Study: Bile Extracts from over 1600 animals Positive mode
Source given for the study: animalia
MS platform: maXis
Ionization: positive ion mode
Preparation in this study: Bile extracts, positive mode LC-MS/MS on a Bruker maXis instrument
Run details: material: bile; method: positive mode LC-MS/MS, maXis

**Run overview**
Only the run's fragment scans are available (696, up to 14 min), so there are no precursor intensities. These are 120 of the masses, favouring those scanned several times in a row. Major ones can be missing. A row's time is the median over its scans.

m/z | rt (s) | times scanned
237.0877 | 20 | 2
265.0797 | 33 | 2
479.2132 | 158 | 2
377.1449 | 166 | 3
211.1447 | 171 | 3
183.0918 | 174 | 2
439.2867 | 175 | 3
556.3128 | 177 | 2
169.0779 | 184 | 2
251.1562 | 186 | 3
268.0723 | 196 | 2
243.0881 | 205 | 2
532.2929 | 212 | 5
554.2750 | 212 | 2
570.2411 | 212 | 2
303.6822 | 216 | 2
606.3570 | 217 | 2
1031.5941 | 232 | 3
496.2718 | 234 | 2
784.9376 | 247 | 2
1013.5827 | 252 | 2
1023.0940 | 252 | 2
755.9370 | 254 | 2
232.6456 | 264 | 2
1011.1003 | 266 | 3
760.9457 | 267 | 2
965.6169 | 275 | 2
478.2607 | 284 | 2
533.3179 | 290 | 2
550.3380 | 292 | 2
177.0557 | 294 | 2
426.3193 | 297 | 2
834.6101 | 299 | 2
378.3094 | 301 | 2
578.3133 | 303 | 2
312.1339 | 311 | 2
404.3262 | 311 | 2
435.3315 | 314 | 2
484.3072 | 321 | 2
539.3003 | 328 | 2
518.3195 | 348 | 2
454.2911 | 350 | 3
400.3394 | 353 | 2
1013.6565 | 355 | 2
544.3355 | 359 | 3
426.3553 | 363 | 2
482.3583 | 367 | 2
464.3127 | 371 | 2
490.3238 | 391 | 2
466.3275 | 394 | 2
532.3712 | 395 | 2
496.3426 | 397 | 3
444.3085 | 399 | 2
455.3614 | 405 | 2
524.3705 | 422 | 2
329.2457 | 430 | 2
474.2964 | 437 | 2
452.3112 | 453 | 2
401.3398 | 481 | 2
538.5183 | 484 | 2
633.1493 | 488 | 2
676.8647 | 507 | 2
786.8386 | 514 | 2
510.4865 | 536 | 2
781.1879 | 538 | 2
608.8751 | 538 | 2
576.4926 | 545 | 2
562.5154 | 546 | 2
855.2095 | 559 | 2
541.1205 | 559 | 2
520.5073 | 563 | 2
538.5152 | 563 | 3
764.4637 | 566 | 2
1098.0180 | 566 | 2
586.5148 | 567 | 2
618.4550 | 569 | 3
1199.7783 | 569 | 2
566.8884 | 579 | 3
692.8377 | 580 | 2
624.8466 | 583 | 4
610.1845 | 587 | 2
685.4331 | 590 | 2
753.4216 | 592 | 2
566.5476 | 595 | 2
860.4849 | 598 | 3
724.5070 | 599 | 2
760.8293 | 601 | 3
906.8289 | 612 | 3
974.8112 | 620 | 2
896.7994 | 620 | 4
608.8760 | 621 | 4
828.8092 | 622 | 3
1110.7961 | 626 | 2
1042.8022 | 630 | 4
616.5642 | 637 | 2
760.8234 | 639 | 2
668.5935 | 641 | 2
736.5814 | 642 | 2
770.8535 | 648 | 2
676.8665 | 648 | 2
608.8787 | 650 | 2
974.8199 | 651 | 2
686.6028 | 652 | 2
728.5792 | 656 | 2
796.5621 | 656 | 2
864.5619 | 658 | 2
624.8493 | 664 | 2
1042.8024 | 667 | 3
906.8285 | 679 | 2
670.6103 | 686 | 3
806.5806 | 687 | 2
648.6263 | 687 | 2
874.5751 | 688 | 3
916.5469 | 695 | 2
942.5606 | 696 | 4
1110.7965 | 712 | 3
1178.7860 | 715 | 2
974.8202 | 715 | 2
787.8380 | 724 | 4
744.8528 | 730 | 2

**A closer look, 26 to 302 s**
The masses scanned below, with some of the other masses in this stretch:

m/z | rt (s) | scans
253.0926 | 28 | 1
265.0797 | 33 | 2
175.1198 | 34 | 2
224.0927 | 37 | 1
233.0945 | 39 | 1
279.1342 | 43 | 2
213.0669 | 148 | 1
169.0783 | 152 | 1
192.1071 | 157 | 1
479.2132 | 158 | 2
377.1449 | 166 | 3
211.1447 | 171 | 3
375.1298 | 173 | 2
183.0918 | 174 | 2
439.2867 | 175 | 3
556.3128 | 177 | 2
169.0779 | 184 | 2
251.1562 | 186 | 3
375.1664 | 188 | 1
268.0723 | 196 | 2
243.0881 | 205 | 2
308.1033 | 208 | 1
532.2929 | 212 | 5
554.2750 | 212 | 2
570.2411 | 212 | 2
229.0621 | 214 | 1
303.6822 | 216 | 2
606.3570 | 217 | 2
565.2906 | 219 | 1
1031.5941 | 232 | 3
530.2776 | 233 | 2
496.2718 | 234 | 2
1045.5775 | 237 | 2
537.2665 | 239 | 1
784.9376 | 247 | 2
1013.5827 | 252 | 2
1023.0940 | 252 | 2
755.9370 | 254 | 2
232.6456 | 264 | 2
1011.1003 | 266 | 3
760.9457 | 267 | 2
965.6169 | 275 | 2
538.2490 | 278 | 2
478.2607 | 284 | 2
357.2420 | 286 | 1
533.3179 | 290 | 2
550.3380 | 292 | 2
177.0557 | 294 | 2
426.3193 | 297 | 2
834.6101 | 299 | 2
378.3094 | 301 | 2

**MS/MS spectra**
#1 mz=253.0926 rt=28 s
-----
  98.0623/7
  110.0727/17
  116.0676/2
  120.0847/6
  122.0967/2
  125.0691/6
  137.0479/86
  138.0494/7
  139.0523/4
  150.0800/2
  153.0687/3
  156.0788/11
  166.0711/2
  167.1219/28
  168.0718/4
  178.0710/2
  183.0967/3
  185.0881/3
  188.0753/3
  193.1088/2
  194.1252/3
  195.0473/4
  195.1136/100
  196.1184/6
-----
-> Composition C10H13N4O4+; not identified further. Some main peaks are unassigned, so the spectrum may be mixed.

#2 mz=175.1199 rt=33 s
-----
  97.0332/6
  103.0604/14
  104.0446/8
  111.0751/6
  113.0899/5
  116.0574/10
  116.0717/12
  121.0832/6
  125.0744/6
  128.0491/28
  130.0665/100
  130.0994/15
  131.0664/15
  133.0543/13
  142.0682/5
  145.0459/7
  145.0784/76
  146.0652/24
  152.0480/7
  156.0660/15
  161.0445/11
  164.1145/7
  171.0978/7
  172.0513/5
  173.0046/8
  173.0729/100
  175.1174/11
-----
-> Neutral losses: CH3NO to 130.0994. Fragments with one fitting formula: 116.0717 C5H10NO2+.

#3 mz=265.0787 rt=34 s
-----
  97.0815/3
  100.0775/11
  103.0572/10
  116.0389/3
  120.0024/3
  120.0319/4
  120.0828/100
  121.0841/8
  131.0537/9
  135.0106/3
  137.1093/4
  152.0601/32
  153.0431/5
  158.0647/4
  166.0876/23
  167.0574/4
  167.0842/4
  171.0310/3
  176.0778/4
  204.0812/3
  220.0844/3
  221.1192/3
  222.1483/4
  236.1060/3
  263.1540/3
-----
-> Tentative composition C10H14N2NaO5+. Another ion of the same compound would help confirm this. Some main peaks are unassigned, so the spectrum may be mixed.

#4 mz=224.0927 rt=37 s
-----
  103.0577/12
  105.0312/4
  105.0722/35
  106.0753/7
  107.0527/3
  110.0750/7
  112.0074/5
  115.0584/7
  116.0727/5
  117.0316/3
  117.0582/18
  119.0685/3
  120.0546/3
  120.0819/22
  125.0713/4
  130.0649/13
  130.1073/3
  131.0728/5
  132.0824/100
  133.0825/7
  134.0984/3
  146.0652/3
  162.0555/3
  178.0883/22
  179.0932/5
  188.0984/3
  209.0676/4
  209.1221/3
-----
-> Tentative composition C11H14NO4+. Some main peaks are unassigned, so the spectrum may be mixed.

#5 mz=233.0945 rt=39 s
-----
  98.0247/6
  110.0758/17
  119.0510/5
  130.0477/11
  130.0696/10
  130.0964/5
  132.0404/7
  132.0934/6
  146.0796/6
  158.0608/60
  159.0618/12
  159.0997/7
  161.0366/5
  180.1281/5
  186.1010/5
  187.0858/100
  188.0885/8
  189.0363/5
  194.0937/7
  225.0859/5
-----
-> Fragments with one fitting formula: 98.0247 C4H4NO2+.

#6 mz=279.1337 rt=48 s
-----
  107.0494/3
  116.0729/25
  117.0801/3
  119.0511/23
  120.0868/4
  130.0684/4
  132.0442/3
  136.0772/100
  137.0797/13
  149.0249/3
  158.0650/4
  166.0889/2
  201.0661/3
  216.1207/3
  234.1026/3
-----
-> C14H19N2O4+; most likely C14H18N2O4 as [M+H]+. No structure assigned. This scan alone may not settle the call. Confidence 0.77.
Peak formulas, by exact mass:
m/z 136.0772 C8H10NO+ loss of C6H9NO3

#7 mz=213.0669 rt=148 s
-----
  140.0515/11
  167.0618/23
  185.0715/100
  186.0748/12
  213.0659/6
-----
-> Neutral losses: CH2O2 to 167.0618. Candidate ion formulas, none certain: C12H9N2O2+, score 0.58; C10H14O3P+, score 0.11. Top candidate: [M+H]+ of C12H8N2O2. Under C12H9N2O2+: fragment formulas: 185.0715 C11H9N2O+, 167.0618 C11H7N2+.

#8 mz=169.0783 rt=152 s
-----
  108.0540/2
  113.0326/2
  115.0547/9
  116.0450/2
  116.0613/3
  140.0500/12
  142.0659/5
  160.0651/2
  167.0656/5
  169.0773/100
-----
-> C11H9N2+; most likely C11H8N2 as [M+H]+. No structure assigned. Confidence 0.83.
Peak formulas, by exact mass:
m/z 115.0547 C9H7+ loss of C2H2N2
m/z 140.0500 C10H6N+ loss of CH3N
m/z 142.0659 C10H8N+ loss of HCN
m/z 169.0773 precursor

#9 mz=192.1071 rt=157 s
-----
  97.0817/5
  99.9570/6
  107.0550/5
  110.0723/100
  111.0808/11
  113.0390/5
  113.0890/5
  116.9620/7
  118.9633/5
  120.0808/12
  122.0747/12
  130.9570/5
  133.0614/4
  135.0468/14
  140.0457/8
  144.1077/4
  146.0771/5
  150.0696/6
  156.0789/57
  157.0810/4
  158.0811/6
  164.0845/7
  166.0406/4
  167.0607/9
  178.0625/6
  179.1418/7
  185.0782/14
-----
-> Not annotated.

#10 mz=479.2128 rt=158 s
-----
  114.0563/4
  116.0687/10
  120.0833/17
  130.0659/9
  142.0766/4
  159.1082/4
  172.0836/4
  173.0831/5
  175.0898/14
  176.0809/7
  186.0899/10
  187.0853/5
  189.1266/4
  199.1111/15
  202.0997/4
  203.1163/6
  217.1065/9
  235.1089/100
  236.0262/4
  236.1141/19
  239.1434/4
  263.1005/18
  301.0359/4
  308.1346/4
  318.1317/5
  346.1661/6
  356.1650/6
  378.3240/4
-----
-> C22H31N4O8+; most likely C22H30N4O8 as [M+H]+. No structure assigned. This scan alone may not settle the call. Confidence 0.87.
Peak formulas, by exact mass:
m/z 130.0659 C9H8N+
m/z 173.0831 C9H9N4+
m/z 176.0809 C9H10N3O+
m/z 199.1111 C14H15O+
m/z 217.1065 C10H17O5+
m/z 235.1089 C12H15N2O3+
m/z 239.1434 C17H19O+
m/z 346.1661 C19H24NO5+ loss of C3H7N3O3
Possible structures for C22H30N4O8 [M+H]+ (probability):
CC(O)C(NC(=O)C(Cc1ccccc1)NC(=O)C(N)CC(=O)O)C(=O)N1CCCC1C(=O)O (in silico) (0.17)
something else (0.83)

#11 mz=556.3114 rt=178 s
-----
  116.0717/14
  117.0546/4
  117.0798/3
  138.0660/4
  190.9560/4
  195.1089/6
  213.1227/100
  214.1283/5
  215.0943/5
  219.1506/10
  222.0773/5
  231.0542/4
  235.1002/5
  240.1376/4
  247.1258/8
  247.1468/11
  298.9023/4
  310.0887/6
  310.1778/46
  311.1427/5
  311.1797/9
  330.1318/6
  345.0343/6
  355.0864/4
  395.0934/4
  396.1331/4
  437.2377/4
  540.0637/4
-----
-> C29H42N5O6+; most likely C29H41N5O6 as [M+H]+. No structure assigned. Confidence 0.89. Class: Polypeptides.
Peak formulas, by exact mass:
m/z 116.0717 C5H10NO2+
m/z 117.0546 C5H9O3+
m/z 195.1089 C5H15N4O4+
m/z 213.1227 C10H17N2O3+
m/z 219.1506 C13H19N2O+
m/z 247.1468 C19H19+
m/z 310.1778 C15H24N3O4+
m/z 330.1318 C18H20NO5+
Possible structures for C29H41N5O6 [M+H]+ (probability):
CC(C)C(NC(=O)C(N)Cc1ccccc1)C(=O)N1CCCC1C(=O)N1CCCC1C(=O)N1CCCC1C(=O)O (in silico) (0.10)
CC(C)C(N)C(=O)NC(Cc1ccccc1)C(=O)N1CCCC1C(=O)N1CCCC1C(=O)N1CCCC1C(=O)O (in silico) (0.04)
something else (0.86)

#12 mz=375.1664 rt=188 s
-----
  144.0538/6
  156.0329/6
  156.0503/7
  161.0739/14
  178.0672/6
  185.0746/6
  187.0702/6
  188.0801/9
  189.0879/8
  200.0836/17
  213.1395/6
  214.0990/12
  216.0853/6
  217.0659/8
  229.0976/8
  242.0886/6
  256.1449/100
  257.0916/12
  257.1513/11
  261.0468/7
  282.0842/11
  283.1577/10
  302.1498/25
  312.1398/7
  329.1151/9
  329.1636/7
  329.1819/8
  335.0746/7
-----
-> Candidate ion formulas, none certain: C16H28N2O6P+, score 0.16.

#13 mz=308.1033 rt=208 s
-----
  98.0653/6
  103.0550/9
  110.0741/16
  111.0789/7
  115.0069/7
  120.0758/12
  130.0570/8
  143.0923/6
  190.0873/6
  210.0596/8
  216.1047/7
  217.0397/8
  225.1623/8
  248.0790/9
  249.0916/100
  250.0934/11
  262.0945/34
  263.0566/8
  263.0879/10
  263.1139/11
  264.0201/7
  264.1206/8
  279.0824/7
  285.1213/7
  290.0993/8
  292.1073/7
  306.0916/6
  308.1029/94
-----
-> Fragments with one fitting formula: 143.0923 C5H11N4O+, 103.0550 C8H7+.

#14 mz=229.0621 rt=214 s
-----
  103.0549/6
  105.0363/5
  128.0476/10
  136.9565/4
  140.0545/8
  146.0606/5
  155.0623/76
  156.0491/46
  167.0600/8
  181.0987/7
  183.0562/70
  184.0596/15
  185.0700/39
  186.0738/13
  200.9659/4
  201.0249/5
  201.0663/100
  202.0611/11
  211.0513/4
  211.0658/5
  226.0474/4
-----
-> C12H9N2O3+; most likely C12H8N2O3 as [M+H]+. No structure assigned. This scan alone may not settle the call. Confidence 0.86.
Peak formulas, by exact mass:
m/z 103.0549 C8H7+ loss of C4H2N2O3
m/z 146.0606 C9H8NO+ loss of C3HNO2
m/z 167.0600 C11H7N2+ loss of CH2O3
m/z 183.0562 C11H7N2O+ loss of CH2O2
m/z 185.0700 C11H9N2O+ loss of CO2
m/z 201.0663 C11H9N2O2+ loss of CO
Possible structures for C12H8N2O3 [M+H]+ (probability):
6-Hydroxy-beta-carboline-1-carboxylic acid, O=C(O)c1nccc2c1[nH]c1ccc(O)cc12 (0.06)
1-hydroxy-9H-pyrido[3,4-b]indole-3-carboxylic acid, O=C(O)c1cc2c([nH]c3ccccc32)c(O)n1 (0.05)
something else (0.89)

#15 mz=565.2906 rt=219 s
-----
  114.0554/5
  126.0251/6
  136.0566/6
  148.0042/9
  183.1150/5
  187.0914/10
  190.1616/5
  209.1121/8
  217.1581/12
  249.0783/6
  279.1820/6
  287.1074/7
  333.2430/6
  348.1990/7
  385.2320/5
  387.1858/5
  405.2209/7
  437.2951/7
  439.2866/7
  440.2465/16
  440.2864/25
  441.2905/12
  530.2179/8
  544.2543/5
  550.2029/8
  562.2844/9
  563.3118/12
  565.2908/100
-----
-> Neutral losses: C6H12O6 to 385.2320. Fragments with one fitting formula: 114.0554 C5H8NO2+.

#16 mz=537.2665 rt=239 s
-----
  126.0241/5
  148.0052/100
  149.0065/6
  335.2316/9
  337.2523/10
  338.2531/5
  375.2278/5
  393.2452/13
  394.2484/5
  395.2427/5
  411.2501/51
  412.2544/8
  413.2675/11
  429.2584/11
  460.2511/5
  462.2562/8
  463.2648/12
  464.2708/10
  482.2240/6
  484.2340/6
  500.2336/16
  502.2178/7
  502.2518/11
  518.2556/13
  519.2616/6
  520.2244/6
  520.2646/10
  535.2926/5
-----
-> Tentative composition C26H43NNaO7S+. The selected precursor is its M+1 isotope peak. Confidence 0.61.

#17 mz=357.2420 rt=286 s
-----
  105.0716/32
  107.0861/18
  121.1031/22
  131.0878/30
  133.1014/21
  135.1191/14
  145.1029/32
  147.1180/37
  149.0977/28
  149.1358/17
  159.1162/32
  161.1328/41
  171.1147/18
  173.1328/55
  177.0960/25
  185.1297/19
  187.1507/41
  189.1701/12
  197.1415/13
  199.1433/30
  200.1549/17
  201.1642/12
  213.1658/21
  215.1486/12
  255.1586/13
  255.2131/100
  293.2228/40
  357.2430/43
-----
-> Tentative composition C23H33O3+. Some main peaks are unassigned, so the spectrum may be mixed.

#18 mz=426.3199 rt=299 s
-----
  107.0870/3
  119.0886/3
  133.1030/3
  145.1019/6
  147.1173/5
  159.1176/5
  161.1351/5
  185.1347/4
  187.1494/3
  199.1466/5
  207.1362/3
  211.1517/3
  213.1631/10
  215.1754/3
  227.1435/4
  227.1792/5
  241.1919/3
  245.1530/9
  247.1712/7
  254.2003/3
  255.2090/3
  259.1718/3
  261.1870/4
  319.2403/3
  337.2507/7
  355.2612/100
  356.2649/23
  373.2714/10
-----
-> Level 3: C24H40O5 | [M+NH4]+ | cholic acid or isomer | CC(CCC(=O)O)C1CCC2C3C(O)CC4CC(O)CCC4(C)C3CC(O)C12C.
Peak formulas, by exact mass:
m/z 107.0870 C8H11+
m/z 145.1019 C11H13+
m/z 147.1173 C11H15+
m/z 159.1176 C12H15+
m/z 187.1494 C14H19+
m/z 213.1631 C16H21+
m/z 227.1435 C16H19O+
m/z 227.1792 C17H23+
m/z 337.2507 C24H33O+
m/z 355.2612 C24H35O2+
m/z 373.2714 C24H37O3+ loss of 2 H2O + NH3

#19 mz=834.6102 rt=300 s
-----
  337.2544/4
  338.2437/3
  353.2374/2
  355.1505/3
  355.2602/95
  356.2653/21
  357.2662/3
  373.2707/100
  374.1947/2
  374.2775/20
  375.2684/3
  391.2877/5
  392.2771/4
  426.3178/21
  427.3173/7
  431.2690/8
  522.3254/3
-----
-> Appears at about the same time as scan 18, and the two masses fit one molecule, C24H40O5, as [M+NH4]+ there and [2M+NH4]+ here. That would make the ion C48H84NO10+.

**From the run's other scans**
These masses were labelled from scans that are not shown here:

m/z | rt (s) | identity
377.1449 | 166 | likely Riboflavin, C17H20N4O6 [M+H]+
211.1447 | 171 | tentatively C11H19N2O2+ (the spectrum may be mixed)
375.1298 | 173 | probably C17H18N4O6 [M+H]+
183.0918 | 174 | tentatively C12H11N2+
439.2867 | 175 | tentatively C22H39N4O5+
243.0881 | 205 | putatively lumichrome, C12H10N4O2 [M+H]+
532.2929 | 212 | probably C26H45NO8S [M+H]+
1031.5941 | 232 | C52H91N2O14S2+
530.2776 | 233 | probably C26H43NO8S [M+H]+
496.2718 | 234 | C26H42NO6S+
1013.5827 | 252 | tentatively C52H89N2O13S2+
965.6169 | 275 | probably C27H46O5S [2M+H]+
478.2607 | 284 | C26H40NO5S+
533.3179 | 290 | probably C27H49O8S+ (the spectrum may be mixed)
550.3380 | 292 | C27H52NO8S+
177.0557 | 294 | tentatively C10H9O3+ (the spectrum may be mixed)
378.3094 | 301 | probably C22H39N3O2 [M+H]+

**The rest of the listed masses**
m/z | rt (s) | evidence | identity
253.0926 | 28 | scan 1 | probably C10H13N4O4+ (the spectrum may be mixed)
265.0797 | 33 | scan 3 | tentatively C10H14N2NaO5+ (the spectrum may be mixed)
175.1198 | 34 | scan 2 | unlabelled
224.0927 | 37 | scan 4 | tentatively C11H14NO4+ (the spectrum may be mixed)
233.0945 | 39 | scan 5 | unlabelled
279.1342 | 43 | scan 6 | probably C14H18N2O4 [M+H]+
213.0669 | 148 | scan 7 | unlabelled
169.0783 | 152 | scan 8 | probably C11H8N2 [M+H]+
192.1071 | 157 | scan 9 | unlabelled
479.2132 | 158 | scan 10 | probably C22H30N4O8 [M+H]+
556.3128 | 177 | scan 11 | probably C29H41N5O6 [M+H]+
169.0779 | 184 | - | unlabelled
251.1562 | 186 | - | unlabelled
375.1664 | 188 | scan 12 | unlabelled
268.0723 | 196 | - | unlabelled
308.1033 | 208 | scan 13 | unlabelled
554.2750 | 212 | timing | probably [M+Na]+ of the molecule that gives 532.2929 (C26H45NO8S)
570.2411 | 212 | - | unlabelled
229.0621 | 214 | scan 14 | probably C12H8N2O3 [M+H]+
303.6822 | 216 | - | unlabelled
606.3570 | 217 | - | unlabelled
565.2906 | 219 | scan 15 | unlabelled
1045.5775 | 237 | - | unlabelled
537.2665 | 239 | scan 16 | perhaps an isotope peak of C26H43NNaO7S+
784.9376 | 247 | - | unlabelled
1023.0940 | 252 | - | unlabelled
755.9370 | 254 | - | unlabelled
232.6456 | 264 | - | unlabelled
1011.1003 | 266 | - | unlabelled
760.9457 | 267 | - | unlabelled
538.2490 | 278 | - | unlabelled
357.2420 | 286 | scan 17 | tentatively C23H33O3+ (the spectrum may be mixed)
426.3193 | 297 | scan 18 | tentatively cholic acid or an isomer, C24H40O5 [M+NH4]+
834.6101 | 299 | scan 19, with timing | probably [2M+NH4]+ of the molecule that gives 426.3193 (tentatively cholic acid or an isomer)

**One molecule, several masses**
- At 212 s, 2 masses probably come from one molecule, C26H45NO8S: 532.2929 [M+H]+ and 554.2750 [M+Na]+.
- At 297 s, 2 masses probably come from one molecule, tentatively cholic acid or an isomer (C24H40O5): 426.3193 [M+NH4]+ and 834.6101 [2M+NH4]+.